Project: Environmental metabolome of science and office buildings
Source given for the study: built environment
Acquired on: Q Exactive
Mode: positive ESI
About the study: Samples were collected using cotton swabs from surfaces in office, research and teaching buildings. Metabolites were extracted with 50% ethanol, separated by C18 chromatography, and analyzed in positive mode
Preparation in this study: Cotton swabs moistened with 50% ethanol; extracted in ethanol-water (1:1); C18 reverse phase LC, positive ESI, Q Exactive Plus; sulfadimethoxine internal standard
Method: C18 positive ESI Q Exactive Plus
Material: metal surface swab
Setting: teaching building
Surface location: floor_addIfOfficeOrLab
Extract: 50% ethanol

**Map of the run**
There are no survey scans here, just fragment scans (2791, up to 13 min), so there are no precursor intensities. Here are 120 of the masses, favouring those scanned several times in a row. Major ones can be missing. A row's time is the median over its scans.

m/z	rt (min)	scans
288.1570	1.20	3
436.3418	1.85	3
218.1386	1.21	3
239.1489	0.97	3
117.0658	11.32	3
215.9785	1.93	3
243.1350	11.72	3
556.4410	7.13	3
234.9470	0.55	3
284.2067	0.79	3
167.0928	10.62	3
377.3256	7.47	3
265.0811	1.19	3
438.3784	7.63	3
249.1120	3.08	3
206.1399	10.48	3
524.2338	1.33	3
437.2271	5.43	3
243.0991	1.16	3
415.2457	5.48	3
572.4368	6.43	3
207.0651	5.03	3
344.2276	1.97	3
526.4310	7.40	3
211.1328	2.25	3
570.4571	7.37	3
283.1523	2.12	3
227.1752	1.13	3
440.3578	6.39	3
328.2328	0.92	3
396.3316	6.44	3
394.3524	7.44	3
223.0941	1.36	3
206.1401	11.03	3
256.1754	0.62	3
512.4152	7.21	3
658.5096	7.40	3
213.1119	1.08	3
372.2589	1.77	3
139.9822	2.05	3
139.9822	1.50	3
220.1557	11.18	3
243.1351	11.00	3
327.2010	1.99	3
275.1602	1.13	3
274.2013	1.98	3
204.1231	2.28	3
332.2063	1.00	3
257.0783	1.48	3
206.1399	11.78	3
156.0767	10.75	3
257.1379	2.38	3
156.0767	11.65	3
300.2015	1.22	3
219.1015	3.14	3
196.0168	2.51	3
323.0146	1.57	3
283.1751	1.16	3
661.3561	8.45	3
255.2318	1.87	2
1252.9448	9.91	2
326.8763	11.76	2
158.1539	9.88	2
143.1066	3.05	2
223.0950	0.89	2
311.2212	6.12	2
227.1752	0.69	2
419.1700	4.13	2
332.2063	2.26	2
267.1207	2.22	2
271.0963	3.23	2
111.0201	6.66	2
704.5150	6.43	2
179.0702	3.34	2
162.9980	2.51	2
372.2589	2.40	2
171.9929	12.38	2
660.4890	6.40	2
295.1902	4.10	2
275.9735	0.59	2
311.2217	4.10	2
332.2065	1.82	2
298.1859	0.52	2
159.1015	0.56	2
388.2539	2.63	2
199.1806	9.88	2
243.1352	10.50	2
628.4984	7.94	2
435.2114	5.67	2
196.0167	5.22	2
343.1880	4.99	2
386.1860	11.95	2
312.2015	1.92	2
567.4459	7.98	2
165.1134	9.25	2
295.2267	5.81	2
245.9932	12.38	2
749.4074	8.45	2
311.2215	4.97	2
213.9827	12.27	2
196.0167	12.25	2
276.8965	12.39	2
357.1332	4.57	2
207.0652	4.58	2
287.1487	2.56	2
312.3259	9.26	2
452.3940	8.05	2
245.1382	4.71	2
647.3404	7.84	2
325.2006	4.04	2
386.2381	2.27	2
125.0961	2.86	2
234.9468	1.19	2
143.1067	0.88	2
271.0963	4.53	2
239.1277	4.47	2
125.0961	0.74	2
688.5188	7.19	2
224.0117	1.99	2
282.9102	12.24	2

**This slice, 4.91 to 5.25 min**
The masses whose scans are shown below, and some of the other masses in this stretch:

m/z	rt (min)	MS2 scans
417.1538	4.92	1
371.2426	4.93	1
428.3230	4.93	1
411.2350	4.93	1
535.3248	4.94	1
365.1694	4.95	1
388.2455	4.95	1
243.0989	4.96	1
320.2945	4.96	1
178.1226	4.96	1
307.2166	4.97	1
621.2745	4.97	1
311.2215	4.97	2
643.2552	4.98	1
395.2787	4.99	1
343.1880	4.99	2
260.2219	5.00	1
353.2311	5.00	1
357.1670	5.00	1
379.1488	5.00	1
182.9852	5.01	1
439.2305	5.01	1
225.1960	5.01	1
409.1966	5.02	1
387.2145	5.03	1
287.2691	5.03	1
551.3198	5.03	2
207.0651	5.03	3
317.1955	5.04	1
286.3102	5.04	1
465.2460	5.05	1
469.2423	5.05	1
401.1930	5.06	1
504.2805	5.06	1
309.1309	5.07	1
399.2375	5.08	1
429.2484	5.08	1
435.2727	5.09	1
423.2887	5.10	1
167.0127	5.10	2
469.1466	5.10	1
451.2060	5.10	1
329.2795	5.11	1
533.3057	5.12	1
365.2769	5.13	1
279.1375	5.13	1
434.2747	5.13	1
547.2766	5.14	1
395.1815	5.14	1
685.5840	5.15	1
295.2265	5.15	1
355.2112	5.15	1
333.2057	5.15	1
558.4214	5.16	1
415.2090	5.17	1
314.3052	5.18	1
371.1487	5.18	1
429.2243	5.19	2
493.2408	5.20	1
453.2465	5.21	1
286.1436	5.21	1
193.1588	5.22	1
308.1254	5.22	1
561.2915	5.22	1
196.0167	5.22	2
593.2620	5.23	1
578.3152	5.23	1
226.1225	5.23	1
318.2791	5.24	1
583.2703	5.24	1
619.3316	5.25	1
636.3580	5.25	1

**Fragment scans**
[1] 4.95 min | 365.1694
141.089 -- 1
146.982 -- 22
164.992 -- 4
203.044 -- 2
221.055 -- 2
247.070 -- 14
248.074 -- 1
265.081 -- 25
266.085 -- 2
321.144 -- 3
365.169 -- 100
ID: Likely bis(2-butoxyethyl) 2-hydroxyethyl phosphate, CCCCOCCOP(=O)(OCCO)OCCOCCCC (C14H31O7P, [M+Na]+). Class: Organic phosphoric acids and derivatives.
Structure candidates for C14H31O7P [M+Na]+, most likely first:
  bis(2-butoxyethyl) 2-hydroxyethyl phosphate, CCCCOCCOP(=O)(OCCO)OCCOCCCC 74%
  something else 26%
Assigned peaks:
  365.169 = C14H31NaO7P+ (precursor)
  321.144 = C12H27NaO6P+ loss of C2H4O
  265.081 = C8H19NaO6P+ loss of C6H12O
  247.070 = C8H17NaO5P+ loss of C6H14O2
  221.055 = C6H15NaO5P+ loss of C8H16O2
  203.044 = C6H13NaO4P+ loss of C8H18O3
  164.992 = C2H7NaO5P+
  146.982 = C2H5NaO4P+
  141.089 = C6H14NaO2+

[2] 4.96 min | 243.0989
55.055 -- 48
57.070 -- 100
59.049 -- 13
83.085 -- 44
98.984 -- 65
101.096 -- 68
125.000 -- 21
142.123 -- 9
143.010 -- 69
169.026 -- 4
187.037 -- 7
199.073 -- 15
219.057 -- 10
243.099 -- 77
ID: Composition C8H20O6P+; not identified further. Class: Organic phosphoric acids and derivatives.
Assigned peaks:
  243.099 = C8H20O6P+ (precursor)
  199.073 = C6H16O5P+ loss of C2H4O
  187.037 = C4H12O6P+ loss of C4H8
  169.026 = C4H10O5P+ loss of C4H10O
  143.010 = C2H8O5P+ loss of C6H12O
  125.000 = C2H6O4P+ loss of C6H14O2
  101.096 = C6H13O+ loss of C2H7O5P
  98.984 = H4O4P+ loss of C8H16O2
  83.085 = C6H11+
  59.049 = C3H7O+ loss of C5H13O5P
  57.070 = C4H9+ loss of C4H11O6P
  55.055 = C4H7+

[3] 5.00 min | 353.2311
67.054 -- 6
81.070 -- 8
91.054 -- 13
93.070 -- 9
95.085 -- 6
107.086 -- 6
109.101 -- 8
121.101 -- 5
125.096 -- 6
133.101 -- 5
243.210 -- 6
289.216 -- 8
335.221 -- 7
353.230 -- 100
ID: Ion C20H33O5+, likely [M+H]+ of C20H32O5; structure open.
Assigned peaks:
  353.230 = C20H33O5+ (precursor)
  335.221 = C20H31O4+ loss of H2O
  289.216 = C19H29O2+ loss of CH2O2 + H2O
  243.210 = C18H27+ loss of C2H6O5
  133.101 = C10H13+
  125.096 = C8H13O+
  121.101 = C9H13+
  109.101 = C8H13+
  107.086 = C8H11+
  95.085 = C7H11+
  93.070 = C7H9+
  91.054 = C7H7+
  81.070 = C6H9+
  67.054 = C5H7+

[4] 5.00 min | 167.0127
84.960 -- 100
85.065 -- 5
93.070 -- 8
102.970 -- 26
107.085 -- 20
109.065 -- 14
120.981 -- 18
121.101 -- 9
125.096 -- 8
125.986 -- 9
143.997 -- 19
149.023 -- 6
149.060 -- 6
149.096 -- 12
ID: Likely calcium adduct ion: CaC5H7N2O2+.

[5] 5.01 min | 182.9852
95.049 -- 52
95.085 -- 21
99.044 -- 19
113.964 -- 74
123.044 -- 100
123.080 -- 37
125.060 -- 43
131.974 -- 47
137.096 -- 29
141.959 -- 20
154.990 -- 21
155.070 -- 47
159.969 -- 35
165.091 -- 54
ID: Likely iron adduct ion: FeC5H7N2O2+. A better scan would help confirm this.

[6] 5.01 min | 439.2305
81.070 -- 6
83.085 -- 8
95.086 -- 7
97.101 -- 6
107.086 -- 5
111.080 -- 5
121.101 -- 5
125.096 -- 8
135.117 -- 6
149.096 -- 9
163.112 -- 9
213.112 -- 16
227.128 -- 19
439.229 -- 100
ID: Ion C21H36NaO8+, likely [M+Na]+ of C21H36O8; structure open. A better scan would help confirm this.
Assigned peaks:
  439.229 = C21H36NaO8+ (precursor)
  227.128 = C12H19O4+
  213.112 = C11H17O4+
  163.112 = C11H15O+
  149.096 = C10H13O+
  135.117 = C10H15+
  125.096 = C8H13O+
  121.101 = C9H13+
  111.080 = C7H11O+
  107.086 = C8H11+
  97.101 = C7H13+
  95.086 = C7H11+
  83.085 = C6H11+
  81.070 = C6H9+

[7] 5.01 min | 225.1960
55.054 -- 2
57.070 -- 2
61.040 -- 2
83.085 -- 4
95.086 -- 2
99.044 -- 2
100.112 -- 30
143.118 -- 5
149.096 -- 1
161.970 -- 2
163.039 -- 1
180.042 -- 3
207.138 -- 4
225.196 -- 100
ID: Tentatively Dicyclohexylurea, O=C(NC1CCCCC1)NC1CCCCC1 (C13H24N2O, [M+H]+).
Structure candidates for C13H24N2O [M+H]+, most likely first:
  Dicyclohexylurea, O=C(NC1CCCCC1)NC1CCCCC1 67%
  something else 33%
Assigned peaks:
  225.196 = C13H25N2O+ (precursor)
  143.118 = C7H15N2O+ loss of C6H10
  100.112 = C6H14N+ loss of C7H11NO
  95.086 = C7H11+ loss of C6H14N2O
  83.085 = C6H11+ loss of C7H14N2O
  57.070 = C4H9+ loss of C9H16N2O
  55.054 = C4H7+ loss of C9H18N2O

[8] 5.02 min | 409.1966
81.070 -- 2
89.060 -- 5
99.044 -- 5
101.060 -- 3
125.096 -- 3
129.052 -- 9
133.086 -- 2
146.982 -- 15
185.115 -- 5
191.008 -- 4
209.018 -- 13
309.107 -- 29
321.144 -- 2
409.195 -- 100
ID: Ion C16H35NaO8P+, likely [M+Na]+ of C16H35O8P; structure open. Class: Organic phosphoric acids and derivatives.
Structure candidates for C16H35O8P [M+Na]+, most likely first:
  CCCCOCCOP(=O)(OCCOCCO)OCCOCCCC (in silico) 14%
  bis[2-(2-butoxyethoxy)ethyl] hydrogen phosphate, CCCCOCCOCCOP(=O)(O)OCCOCCOCCCC 3%
  something else 83%
Assigned peaks:
  409.195 = C16H35NaO8P+ (precursor)
  321.144 = C12H27NaO6P+ loss of C4H8O2
  309.107 = C10H23NaO7P+ loss of C6H12O
  209.018 = C4H11NaO6P+
  191.008 = C4H9NaO5P+
  185.115 = C8H18NaO3+
  146.982 = C2H5NaO4P+
  133.086 = C6H13O3+
  129.052 = C4H10NaO3+
  125.096 = C8H13O+
  101.060 = C5H9O2+
  99.044 = C5H7O2+
  89.060 = C4H9O2+
  81.070 = C6H9+

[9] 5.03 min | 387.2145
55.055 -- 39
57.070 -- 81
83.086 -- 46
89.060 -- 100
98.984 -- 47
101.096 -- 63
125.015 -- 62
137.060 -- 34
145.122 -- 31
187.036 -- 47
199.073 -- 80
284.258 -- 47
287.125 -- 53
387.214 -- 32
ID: Comes out with scan 8, and together they fit one molecule, C16H35O8P, as [M+Na]+ there and [M+H]+ here. That would make the ion C16H36O8P+.
Structure candidates for C16H35O8P [M+H]+, most likely first:
  bis[2-(2-butoxyethoxy)ethyl] hydrogen phosphate, CCCCOCCOCCOP(=O)(O)OCCOCCOCCCC 34%
  CCCCOCCOP(=O)(OCCOCCO)OCCOCCCC (in silico) 4%
  something else 62%
Assigned peaks:
  387.214 = C16H36O8P+ (precursor)
  287.125 = C10H24O7P+ loss of C6H12O
  199.073 = C6H16O5P+ loss of C10H20O3
  187.036 = C4H12O6P+
  145.122 = C8H17O2+
  137.060 = C8H9O2+
  101.096 = C6H13O+
  98.984 = H4O4P+
  89.060 = C4H9O2+
  83.086 = C6H11+
  57.070 = C4H9+
  55.055 = C4H7+

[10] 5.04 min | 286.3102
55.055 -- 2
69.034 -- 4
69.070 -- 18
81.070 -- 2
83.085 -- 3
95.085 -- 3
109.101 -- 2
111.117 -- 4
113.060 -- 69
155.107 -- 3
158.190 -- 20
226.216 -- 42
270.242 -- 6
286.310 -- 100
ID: Composition C18H40NO+; not identified further. A better scan would help confirm this.

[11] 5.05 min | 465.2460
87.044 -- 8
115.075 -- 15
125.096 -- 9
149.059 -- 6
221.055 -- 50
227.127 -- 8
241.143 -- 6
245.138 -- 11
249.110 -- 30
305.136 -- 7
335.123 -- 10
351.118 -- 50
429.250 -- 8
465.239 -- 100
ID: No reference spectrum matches. Formula: undetermined. Small ions: 125.096 C8H13O+, 115.075 C6H11O2+, 87.044 C4H7O2+.

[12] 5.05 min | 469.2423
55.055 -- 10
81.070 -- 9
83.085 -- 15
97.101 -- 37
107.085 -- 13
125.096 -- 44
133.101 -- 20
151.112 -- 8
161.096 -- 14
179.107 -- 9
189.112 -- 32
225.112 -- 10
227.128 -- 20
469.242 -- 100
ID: Best ion formula, uncertain: C24H37O9+.
Assigned peaks:
  469.242 = C24H37O9+ (precursor)
  227.128 = C12H19O4+
  225.112 = C12H17O4+
  189.112 = C9H17O4+
  179.107 = C11H15O2+
  161.096 = C11H13O+
  151.112 = C10H15O+
  133.101 = C10H13+
  125.096 = C8H13O+
  107.085 = C8H11+
  97.101 = C7H13+
  83.085 = C6H11+
  81.070 = C6H9+
  55.055 = C4H7+

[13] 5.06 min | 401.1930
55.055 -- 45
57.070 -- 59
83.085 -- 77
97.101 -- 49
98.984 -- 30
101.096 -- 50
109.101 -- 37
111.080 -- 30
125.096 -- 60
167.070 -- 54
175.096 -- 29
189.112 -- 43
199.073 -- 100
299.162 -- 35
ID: Best ion formula, uncertain: C21H30NaO6+. Another ion of the same compound would help confirm this.
Assigned peaks:
  299.162 = C17H24NaO3+ loss of C4H6O3
  199.073 = C11H12NaO2+
  189.112 = C9H17O4+
  175.096 = C8H15O4+
  167.070 = C9H11O3+
  125.096 = C8H13O+
  111.080 = C7H11O+
  109.101 = C8H13+
  101.096 = C6H13O+
  97.101 = C7H13+
  83.085 = C6H11+
  57.070 = C4H9+
  55.055 = C4H7+

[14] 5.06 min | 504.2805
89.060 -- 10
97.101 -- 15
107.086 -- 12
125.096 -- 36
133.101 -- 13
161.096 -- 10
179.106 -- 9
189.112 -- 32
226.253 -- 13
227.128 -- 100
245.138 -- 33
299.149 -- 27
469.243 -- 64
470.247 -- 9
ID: Ion C24H42NO10+, likely [M+NH4]+ of C24H38O10; structure open. A better scan would help confirm this.
Assigned peaks:
  469.243 = C24H37O9+ loss of H2O + NH3
  299.149 = C15H23O6+
  245.138 = C12H21O5+
  227.128 = C12H19O4+
  226.253 = C15H32N+
  189.112 = C9H17O4+
  179.106 = C11H15O2+
  161.096 = C11H13O+
  133.101 = C10H13+
  125.096 = C8H13O+
  107.086 = C8H11+
  97.101 = C7H13+
  89.060 = C4H9O2+

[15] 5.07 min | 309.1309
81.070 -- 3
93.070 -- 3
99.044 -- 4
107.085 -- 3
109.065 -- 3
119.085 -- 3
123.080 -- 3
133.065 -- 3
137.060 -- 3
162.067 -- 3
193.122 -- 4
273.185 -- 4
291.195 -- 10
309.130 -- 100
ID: Best ion formula, uncertain: C14H22NaO6+. Another ion of the same compound would help confirm this.
Assigned peaks:
  309.130 = C14H22NaO6+ (precursor)
  193.122 = C12H17O2+ loss of C2H5NaO4
  162.067 = C10H10O2+•
  137.060 = C8H9O2+ loss of C6H13NaO4
  133.065 = C9H9O+
  123.080 = C8H11O+ loss of C6H11NaO5
  119.085 = C9H11+ loss of C5H11NaO6
  109.065 = C7H9O+
  107.085 = C8H11+
  99.044 = C5H7O2+
  93.070 = C7H9+
  81.070 = C6H9+

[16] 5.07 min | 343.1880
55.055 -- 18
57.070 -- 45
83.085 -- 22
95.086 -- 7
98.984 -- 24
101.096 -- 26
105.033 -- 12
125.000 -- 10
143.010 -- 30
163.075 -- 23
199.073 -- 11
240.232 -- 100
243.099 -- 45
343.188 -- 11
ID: Comes out with scan 1, and the two masses fit one molecule, C14H31O7P, as [M+Na]+ there and [M+H]+ here. So this ion is probably C14H32O7P+.
Structure candidates for C14H31O7P [M+H]+, most likely first:
  bis(2-butoxyethyl) 2-hydroxyethyl phosphate, CCCCOCCOP(=O)(OCCO)OCCOCCCC 27%
  something else 73%
Assigned peaks:
  343.188 = C14H32O7P+ (precursor)
  243.099 = C8H20O6P+ loss of C6H12O
  199.073 = C6H16O5P+ loss of C8H16O2
  163.075 = C10H11O2+
  143.010 = C2H8O5P+
  125.000 = C2H6O4P+
  105.033 = C7H5O+
  101.096 = C6H13O+
  98.984 = H4O4P+
  95.086 = C7H11+
  83.085 = C6H11+
  57.070 = C4H9+
  55.055 = C4H7+

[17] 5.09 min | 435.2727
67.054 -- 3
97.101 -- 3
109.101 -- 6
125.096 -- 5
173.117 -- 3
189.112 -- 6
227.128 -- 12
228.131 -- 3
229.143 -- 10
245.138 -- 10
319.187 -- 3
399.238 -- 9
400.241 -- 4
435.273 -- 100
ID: Best ion formula, uncertain: C23H40NaO6+. Another ion of the same compound would help confirm this.
Assigned peaks:
  435.273 = C23H40NaO6+ (precursor)
  319.187 = C17H28NaO4+ loss of C6H12O2
  245.138 = C12H21O5+ loss of C11H19NaO
  229.143 = C12H21O4+
  227.128 = C12H19O4+
  189.112 = C9H17O4+
  173.117 = C9H17O3+
  125.096 = C8H13O+
  109.101 = C8H13+
  97.101 = C7H13+
  67.054 = C5H7+

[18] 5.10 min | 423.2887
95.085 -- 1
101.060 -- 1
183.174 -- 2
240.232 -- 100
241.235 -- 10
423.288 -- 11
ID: Likely CCCCCCCCCCCC(=O)NCCC[N+](C)(C)CC(O)CS(=O)(=O)[O-] or a close isomer (C20H42N2O5S, [M+H]+). Class: Fatty Acyls.
Assigned peaks:
  423.288 = C20H43N2O5S+ (precursor)
  240.232 = C15H30NO+ loss of C5H13NO4S

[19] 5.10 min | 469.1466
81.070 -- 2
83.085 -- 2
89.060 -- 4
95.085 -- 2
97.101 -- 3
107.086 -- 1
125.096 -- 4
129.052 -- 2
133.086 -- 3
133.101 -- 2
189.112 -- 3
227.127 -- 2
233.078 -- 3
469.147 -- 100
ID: Ion C23H26NaO9+, likely [M+Na]+ of C23H26O9; structure open.
Assigned peaks:
  469.147 = C23H26NaO9+ (precursor)
  233.078 = C11H14NaO4+
  227.127 = C12H19O4+
  189.112 = C9H17O4+
  133.101 = C10H13+
  133.086 = C6H13O3+
  129.052 = C4H10NaO3+
  125.096 = C8H13O+
  107.086 = C8H11+
  97.101 = C7H13+
  95.085 = C7H11+
  89.060 = C4H9O2+
  83.085 = C6H11+
  81.070 = C6H9+

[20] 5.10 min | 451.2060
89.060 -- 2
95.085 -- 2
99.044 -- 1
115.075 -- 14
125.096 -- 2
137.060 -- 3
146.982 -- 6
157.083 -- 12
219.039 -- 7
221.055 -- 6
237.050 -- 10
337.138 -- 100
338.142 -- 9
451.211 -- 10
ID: Ion C18H37NaO9P+, likely [M+Na]+ of C18H37O9P; structure open. A better scan would help confirm this.
Structure candidates for C18H37O9P [M+Na]+, most likely first:
  4-[2-[bis(2-butoxyethoxy)phosphoryloxy]ethoxy]butanoic acid, CCCCOCCOP(=O)(OCCOCCCC)OCCOCCCC(=O)O 10%
  something else 90%
Assigned peaks:
  451.211 = C18H37NaO9P+ (precursor)
  337.138 = C12H27NaO7P+ loss of C6H10O2
  237.050 = C6H15NaO6P+
  221.055 = C6H15NaO5P+
  219.039 = C6H13NaO5P+
  157.083 = C6H14NaO3+
  146.982 = C2H5NaO4P+
  115.075 = C6H11O2+

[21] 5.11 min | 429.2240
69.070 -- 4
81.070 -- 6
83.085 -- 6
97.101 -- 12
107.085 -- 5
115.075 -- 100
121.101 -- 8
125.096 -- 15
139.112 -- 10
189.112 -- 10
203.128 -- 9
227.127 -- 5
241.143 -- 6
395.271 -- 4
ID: Ion C18H38O9P+, likely [M+H]+ of C18H37O9P; structure open. A better scan would help confirm this.
Structure candidates for C18H37O9P [M+H]+, most likely first:
  4-[2-[bis(2-butoxyethoxy)phosphoryloxy]ethoxy]butanoic acid, CCCCOCCOP(=O)(OCCOCCCC)OCCOCCCC(=O)O 29%
  something else 71%
Assigned peaks:
  227.127 = C12H19O4+
  203.128 = C10H19O4+
  189.112 = C9H17O4+
  139.112 = C9H15O+
  125.096 = C8H13O+
  121.101 = C9H13+
  115.075 = C6H11O2+
  107.085 = C8H11+
  97.101 = C7H13+
  83.085 = C6H11+
  81.070 = C6H9+
  69.070 = C5H9+

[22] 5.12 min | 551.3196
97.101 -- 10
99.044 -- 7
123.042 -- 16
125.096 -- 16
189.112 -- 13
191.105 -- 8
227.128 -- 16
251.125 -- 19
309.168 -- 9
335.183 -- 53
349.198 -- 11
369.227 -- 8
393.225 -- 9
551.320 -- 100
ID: Best ion formula, uncertain: C28H48NaO9+. A better scan would help confirm this.
Assigned peaks:
  551.320 = C28H48NaO9+ (precursor)
  369.227 = C20H33O6+ loss of C8H15NaO3
  349.198 = C18H30NaO5+
  335.183 = C17H28NaO5+
  309.168 = C15H26NaO5+
  251.125 = C12H20NaO4+
  227.128 = C12H19O4+
  191.105 = C10H16NaO2+
  189.112 = C9H17O4+
  125.096 = C8H13O+
  123.042 = C5H8NaO2+
  99.044 = C5H7O2+
  97.101 = C7H13+

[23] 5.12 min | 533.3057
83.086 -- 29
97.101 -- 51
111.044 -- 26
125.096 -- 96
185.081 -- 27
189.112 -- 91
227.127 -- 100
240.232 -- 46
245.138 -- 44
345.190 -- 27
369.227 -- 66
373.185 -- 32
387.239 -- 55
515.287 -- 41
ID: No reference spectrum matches. Formula candidates: C25H45N2O10+, score 0.15. Small ions: 125.096 C8H13O+, 111.044 C6H7O2+, 97.101 C7H13+, 83.086 C6H11+.

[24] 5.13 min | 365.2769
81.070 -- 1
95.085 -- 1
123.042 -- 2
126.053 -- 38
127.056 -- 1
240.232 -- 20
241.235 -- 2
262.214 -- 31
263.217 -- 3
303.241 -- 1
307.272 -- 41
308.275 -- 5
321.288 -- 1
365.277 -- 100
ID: [M+Na]+ of C19H38N2O3: Lauramidopropyl betaine, CCCCCCCCCCCC(=O)NCCC[N+](C)(C)CC(=O)[O-], or an isomer much like it.
Assigned peaks:
  365.277 = C19H38N2NaO3+ (precursor)
  307.272 = C17H36N2NaO+ loss of C2H2O2
  262.214 = C15H29NNaO+ loss of C4H9NO2
  240.232 = C15H30NO+ loss of C4H8NNaO2
  126.053 = C4H9NNaO2+

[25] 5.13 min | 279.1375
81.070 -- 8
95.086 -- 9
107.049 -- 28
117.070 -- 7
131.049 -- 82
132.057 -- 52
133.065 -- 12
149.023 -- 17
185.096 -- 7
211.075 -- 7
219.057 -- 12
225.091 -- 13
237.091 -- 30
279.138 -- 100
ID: Best ion formula, uncertain: C19H19O2+.
Assigned peaks:
  279.138 = C19H19O2+ (precursor)
  237.091 = C16H13O2+ loss of C3H6
  225.091 = C15H13O2+ loss of C4H6
  211.075 = C14H11O2+ loss of C5H8
  185.096 = C13H13O+ loss of C6H6O
  133.065 = C9H9O+ loss of C10H10O
  132.057 = C9H8O+•
  131.049 = C9H7O+ loss of C10H12O
  117.070 = C9H9+ loss of C10H10O2
  107.049 = C7H7O+ loss of C12H12O
  95.086 = C7H11+ loss of C12H8O2
  81.070 = C6H9+ loss of C13H10O2

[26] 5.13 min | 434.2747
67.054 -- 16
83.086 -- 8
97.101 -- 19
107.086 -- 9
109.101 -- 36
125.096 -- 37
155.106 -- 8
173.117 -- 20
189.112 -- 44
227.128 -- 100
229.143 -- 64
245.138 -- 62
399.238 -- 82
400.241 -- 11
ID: Ion C21H40NO8+, likely [M+NH4]+ of C21H36O8; structure open.
Assigned peaks:
  399.238 = C21H35O7+ loss of H2O + NH3
  245.138 = C12H21O5+ loss of C9H19NO3
  229.143 = C12H21O4+
  227.128 = C12H19O4+
  189.112 = C9H17O4+
  173.117 = C9H17O3+
  155.106 = C9H15O2+
  125.096 = C8H13O+
  109.101 = C8H13+
  107.086 = C8H11+
  97.101 = C7H13+
  83.086 = C6H11+
  67.054 = C5H7+

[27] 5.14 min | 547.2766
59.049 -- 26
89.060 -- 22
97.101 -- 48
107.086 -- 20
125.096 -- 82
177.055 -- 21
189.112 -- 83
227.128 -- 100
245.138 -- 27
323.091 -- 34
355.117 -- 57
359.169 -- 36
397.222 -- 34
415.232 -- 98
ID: Best ion formula, uncertain: C26H43O12+. A better scan would help confirm this.
Assigned peaks:
  415.232 = C21H35O8+ loss of C5H8O4
  397.222 = C21H33O7+ loss of C5H10O5
  359.169 = C17H27O8+ loss of C9H16O4
  245.138 = C12H21O5+
  227.128 = C12H19O4+
  189.112 = C9H17O4+
  177.055 = C10H9O3+
  125.096 = C8H13O+
  107.086 = C8H11+
  97.101 = C7H13+
  89.060 = C4H9O2+
  59.049 = C3H7O+

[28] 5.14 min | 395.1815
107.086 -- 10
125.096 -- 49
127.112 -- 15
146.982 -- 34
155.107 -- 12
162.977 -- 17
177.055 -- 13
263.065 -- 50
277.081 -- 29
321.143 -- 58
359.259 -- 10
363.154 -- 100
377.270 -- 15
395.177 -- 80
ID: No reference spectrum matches. Formula candidates: C19H27N2O7+, score 0.18. Losses from the precursor: CH4O to 363.154. Small ions: 155.107 C9H15O2+, 127.112 C8H15O+, 125.096 C8H13O+, 107.086 C8H11+.

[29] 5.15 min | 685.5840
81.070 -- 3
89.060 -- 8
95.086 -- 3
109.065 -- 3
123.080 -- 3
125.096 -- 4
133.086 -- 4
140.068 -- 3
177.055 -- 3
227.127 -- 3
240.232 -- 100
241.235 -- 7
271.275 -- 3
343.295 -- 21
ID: Comes out with scan 24, and the two masses fit one molecule, C19H38N2O3, as [M+Na]+ there and [2M+H]+ here. The ion is then C38H77N4O6+.
Assigned peaks:
  343.295 = C19H39N2O3+
  240.232 = C15H30NO+

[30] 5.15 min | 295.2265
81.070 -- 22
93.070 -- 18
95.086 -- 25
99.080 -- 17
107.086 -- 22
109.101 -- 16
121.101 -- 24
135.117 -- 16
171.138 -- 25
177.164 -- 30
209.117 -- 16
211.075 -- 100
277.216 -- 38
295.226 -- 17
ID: Ion C18H31O3+, likely [M+H]+ of C18H30O3; structure open.
Assigned peaks:
  295.226 = C18H31O3+ (precursor)
  277.216 = C18H29O2+ loss of H2O
  209.117 = C12H17O3+ loss of C6H14
  177.164 = C13H21+ loss of C5H10O3
  171.138 = C10H19O2+ loss of C8H12O
  135.117 = C10H15+ loss of C8H16O3
  121.101 = C9H13+ loss of C9H18O3
  109.101 = C8H13+ loss of C10H18O3
  107.086 = C8H11+ loss of C10H20O3
  99.080 = C6H11O+ loss of C12H20O2
  95.086 = C7H11+
  93.070 = C7H9+
  81.070 = C6H9+

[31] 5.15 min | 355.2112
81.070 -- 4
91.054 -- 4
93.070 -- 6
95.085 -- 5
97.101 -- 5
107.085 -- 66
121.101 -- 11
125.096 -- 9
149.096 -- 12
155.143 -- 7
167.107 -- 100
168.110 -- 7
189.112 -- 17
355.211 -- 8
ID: Ion C19H31O6+, likely [M+H]+ of C19H30O6; structure open.
Assigned peaks:
  355.211 = C19H31O6+ (precursor)
  189.112 = C9H17O4+ loss of C10H14O2
  167.107 = C10H15O2+ loss of C9H16O4
  155.143 = C10H19O+
  149.096 = C10H13O+
  125.096 = C8H13O+
  121.101 = C9H13+
  107.085 = C8H11+
  97.101 = C7H13+
  95.085 = C7H11+
  93.070 = C7H9+
  81.070 = C6H9+

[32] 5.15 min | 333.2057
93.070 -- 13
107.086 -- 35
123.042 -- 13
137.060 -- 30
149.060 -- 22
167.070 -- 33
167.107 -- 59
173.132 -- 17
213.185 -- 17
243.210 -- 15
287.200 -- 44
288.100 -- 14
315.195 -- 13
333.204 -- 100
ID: Composition C20H29O4+; not identified further.
Assigned peaks:
  333.204 = C20H29O4+ (precursor)
  315.195 = C20H27O3+ loss of H2O
  287.200 = C19H27O2+ loss of CH2O2
  243.210 = C18H27+ loss of C2H2O4
  213.185 = C13H25O2+ loss of C7H4O2
  173.132 = C13H17+ loss of C7H12O4
  167.107 = C10H15O2+ loss of C10H14O2
  167.070 = C9H11O3+ loss of C11H18O
  149.060 = C9H9O2+ loss of C11H20O2
  137.060 = C8H9O2+ loss of C12H20O2
  107.086 = C8H11+
  93.070 = C7H9+

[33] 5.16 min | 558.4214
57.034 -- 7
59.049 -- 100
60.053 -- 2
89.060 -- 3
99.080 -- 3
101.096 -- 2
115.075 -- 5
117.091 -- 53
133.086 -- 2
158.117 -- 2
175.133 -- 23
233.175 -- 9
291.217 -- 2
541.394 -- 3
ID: Likely PPG (9), CC(O)COC(C)COC(C)COC(C)COC(C)COC(C)COC(C)COC(C)COC(C)CO (C27H56O10, [M+NH4]+). Class: Organooxygen compounds.
Structure candidates for C27H56O10 [M+NH4]+, most likely first:
  PPG (9), CC(O)COC(C)COC(C)COC(C)COC(C)COC(C)COC(C)COC(C)COC(C)CO 88%
  something else 12%
Assigned peaks:
  233.175 = C12H25O4+
  175.133 = C9H19O3+
  117.091 = C6H13O2+
  115.075 = C6H11O2+
  59.049 = C3H7O+
  57.034 = C3H5O+

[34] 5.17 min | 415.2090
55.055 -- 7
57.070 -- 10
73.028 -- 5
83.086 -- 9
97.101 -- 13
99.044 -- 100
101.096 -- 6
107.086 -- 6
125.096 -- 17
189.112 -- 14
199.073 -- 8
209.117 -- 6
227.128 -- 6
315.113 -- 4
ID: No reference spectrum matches. Formula candidates: C17H36O9P+, score 0.30; C22H32NaO6+, score 0.11. Small ions: 125.096 C8H13O+, 107.086 C8H11+, 101.096 C6H13O+, 99.044 C5H7O2+, 97.101 C7H13+, 83.086 C6H11+, 57.070 C4H9+, 55.055 C4H7+.

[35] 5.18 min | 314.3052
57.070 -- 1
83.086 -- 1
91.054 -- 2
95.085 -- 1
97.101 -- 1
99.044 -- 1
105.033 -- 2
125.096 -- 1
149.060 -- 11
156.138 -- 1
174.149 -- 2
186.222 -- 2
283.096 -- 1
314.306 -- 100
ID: Ion C19H40NO2+, likely [M]+ of C19H40NO2; structure open.

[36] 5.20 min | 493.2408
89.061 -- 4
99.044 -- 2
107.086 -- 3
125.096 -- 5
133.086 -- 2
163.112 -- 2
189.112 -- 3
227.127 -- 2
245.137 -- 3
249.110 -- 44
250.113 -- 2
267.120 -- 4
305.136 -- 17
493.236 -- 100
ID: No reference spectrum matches. Formula: undetermined. Small ions: 133.086 C6H13O3+, 125.096 C8H13O+, 107.086 C8H11+, 99.044 C5H7O2+.

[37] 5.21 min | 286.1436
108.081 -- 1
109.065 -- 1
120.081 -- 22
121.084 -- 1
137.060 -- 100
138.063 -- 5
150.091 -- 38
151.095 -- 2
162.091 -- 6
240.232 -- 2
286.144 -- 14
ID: Ion C17H20NO3+, likely [M+H]+ of C17H19NO3; structure open.
Assigned peaks:
  286.144 = C17H20NO3+ (precursor)
  162.091 = C10H12NO+ loss of C7H8O2
  150.091 = C9H12NO+ loss of C8H8O2
  137.060 = C8H9O2+ loss of C9H11NO
  120.081 = C8H10N+ loss of C9H10O3

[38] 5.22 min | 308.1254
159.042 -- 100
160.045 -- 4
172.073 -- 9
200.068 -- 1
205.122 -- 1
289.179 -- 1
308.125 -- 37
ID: Appears at about the same time as scan 37, and the two masses fit one molecule, C17H19NO3, as [M+H]+ there and [M+Na]+ here. So this ion is probably C17H19NNaO3+.
Assigned peaks:
  308.125 = C17H19NNaO3+ (precursor)
  172.073 = C9H11NNaO+ loss of C8H8O2
  159.042 = C8H8NaO2+ loss of C9H11NO

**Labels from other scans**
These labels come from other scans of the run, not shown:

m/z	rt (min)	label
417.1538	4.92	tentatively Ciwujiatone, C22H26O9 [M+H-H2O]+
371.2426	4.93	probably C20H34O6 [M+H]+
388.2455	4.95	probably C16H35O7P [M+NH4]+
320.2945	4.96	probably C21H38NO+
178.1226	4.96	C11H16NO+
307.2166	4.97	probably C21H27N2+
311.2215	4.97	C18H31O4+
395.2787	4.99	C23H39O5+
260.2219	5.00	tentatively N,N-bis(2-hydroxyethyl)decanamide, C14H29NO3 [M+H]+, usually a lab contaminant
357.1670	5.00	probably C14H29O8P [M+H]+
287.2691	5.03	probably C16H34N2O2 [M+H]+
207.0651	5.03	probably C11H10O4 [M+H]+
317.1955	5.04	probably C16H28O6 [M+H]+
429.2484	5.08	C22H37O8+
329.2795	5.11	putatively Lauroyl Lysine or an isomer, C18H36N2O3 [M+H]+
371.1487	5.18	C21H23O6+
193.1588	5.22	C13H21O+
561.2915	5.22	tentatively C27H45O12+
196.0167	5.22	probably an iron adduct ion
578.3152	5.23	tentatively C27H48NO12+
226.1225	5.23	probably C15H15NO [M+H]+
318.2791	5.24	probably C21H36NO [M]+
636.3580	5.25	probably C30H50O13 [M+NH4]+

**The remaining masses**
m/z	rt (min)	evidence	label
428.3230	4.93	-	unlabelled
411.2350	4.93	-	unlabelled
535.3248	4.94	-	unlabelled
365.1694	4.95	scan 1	likely bis(2-butoxyethyl) 2-hydroxyethyl phosphate, C14H31O7P [M+Na]+, usually a lab contaminant
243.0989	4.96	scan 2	C8H20O6P+
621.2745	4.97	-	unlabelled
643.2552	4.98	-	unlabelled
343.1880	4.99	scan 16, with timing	probably [M+H]+ of the molecule that gives 365.1694 (likely bis(2-butoxyethyl) 2-hydroxyethyl phosphate), usually a lab contaminant
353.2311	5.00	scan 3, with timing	probably [M+H-H2O]+ of the molecule that gives 371.2426 (C20H34O6)
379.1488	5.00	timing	probably [M+Na]+ of the molecule that gives 357.1670 (C14H29O8P)
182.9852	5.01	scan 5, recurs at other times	probably an iron adduct ion (perhaps background, or a peak's tail)
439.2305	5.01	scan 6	probably C21H36O8 [M+Na]+
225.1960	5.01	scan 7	tentatively Dicyclohexylurea, C13H24N2O [M+H]+, usually a lab contaminant
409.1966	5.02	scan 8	probably C16H35O8P [M+Na]+
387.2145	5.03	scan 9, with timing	probably [M+H]+ of the molecule that gives 409.1966 (C16H35O8P)
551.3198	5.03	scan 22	tentatively C28H48NaO9+
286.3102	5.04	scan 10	probably C18H40NO+
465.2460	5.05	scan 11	unlabelled
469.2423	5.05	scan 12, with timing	probably [M+H-H2O]+ of the molecule that gives 504.2805 (C24H38O10)
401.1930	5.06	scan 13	tentatively C21H30NaO6+
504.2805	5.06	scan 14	probably C24H38O10 [M+NH4]+
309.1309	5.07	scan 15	tentatively C14H22NaO6+
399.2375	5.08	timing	probably [M+H-H2O]+ of the molecule that gives 434.2747 (C21H36O8)
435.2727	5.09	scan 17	tentatively C23H40NaO6+
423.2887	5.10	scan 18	likely CCCCCCCCCCCC(=O)NCCC[N+](C)(C)CC(O)CS(=O)(=O)[O-] or an isomer, C20H42N2O5S [M+H]+, usually a lab contaminant
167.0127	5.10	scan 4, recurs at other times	probably a calcium adduct ion (perhaps background, or a peak's tail)
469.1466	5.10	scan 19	probably C23H26O9 [M+Na]+
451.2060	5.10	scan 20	probably C18H37O9P [M+Na]+
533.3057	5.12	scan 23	unlabelled
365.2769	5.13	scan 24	Lauramidopropyl betaine or an isomer, C19H38N2O3 [M+Na]+, usually a lab contaminant
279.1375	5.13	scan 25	tentatively C19H19O2+
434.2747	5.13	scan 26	probably C21H36O8 [M+NH4]+
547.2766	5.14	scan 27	tentatively C26H43O12+
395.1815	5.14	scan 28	unlabelled
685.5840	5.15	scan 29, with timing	probably [2M+H]+ of the molecule that gives 365.2769 (Lauramidopropyl betaine or an isomer), usually a lab contaminant
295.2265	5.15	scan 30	probably C18H30O3 [M+H]+
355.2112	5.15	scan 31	probably C19H30O6 [M+H]+
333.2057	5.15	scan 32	C20H29O4+
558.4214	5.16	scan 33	likely PPG (9), C27H56O10 [M+NH4]+, usually a lab contaminant
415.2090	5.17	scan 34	unlabelled
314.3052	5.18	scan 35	probably C19H40NO2 [M]+
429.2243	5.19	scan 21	probably C18H37O9P [M+H]+
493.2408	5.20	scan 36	unlabelled
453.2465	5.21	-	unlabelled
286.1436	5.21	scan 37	probably C17H19NO3 [M+H]+
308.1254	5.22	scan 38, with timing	probably [M+Na]+ of the molecule that gives 286.1436 (C17H19NO3)
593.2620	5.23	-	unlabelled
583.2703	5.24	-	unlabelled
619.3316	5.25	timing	probably [M+H]+ of the molecule that gives 636.3580 (C30H50O13)

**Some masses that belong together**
- At 4.93 min, 2 masses probably come from one molecule, C20H34O6: 371.2426 [M+H]+ and 353.2311 [M+H-H2O]+.
- At 4.95 min, 2 masses probably come from one molecule, likely bis(2-butoxyethyl) 2-hydroxyethyl phosphate (C14H31O7P), usually a lab contaminant: 365.1694 [M+Na]+ and 343.1880 [M+H]+.
- At 5.00 min, 2 masses probably come from one molecule, C14H29O8P: 357.1670 [M+H]+ and 379.1488 [M+Na]+.
- At 5.02 min, 2 masses probably come from one molecule, C16H35O8P: 409.1966 [M+Na]+ and 387.2145 [M+H]+.
- At 5.06 min, 2 masses probably come from one molecule, C24H38O10: 504.2805 [M+NH4]+ and 469.2423 [M+H-H2O]+.
- At 5.13 min, 2 masses probably come from one molecule, Lauramidopropyl betaine or an isomer (C19H38N2O3), usually a lab contaminant: 365.2769 [M+Na]+ and 685.5840 [2M+H]+.
- At 5.13 min, 2 masses probably come from one molecule, C21H36O8: 434.2747 [M+NH4]+ and 399.2375 [M+H-H2O]+.
- At 5.21 min, 2 masses probably come from one molecule, C17H19NO3: 286.1436 [M+H]+ and 308.1254 [M+Na]+.
- At 5.25 min, 2 masses probably come from one molecule, C30H50O13: 636.3580 [M+NH4]+ and 619.3316 [M+H]+.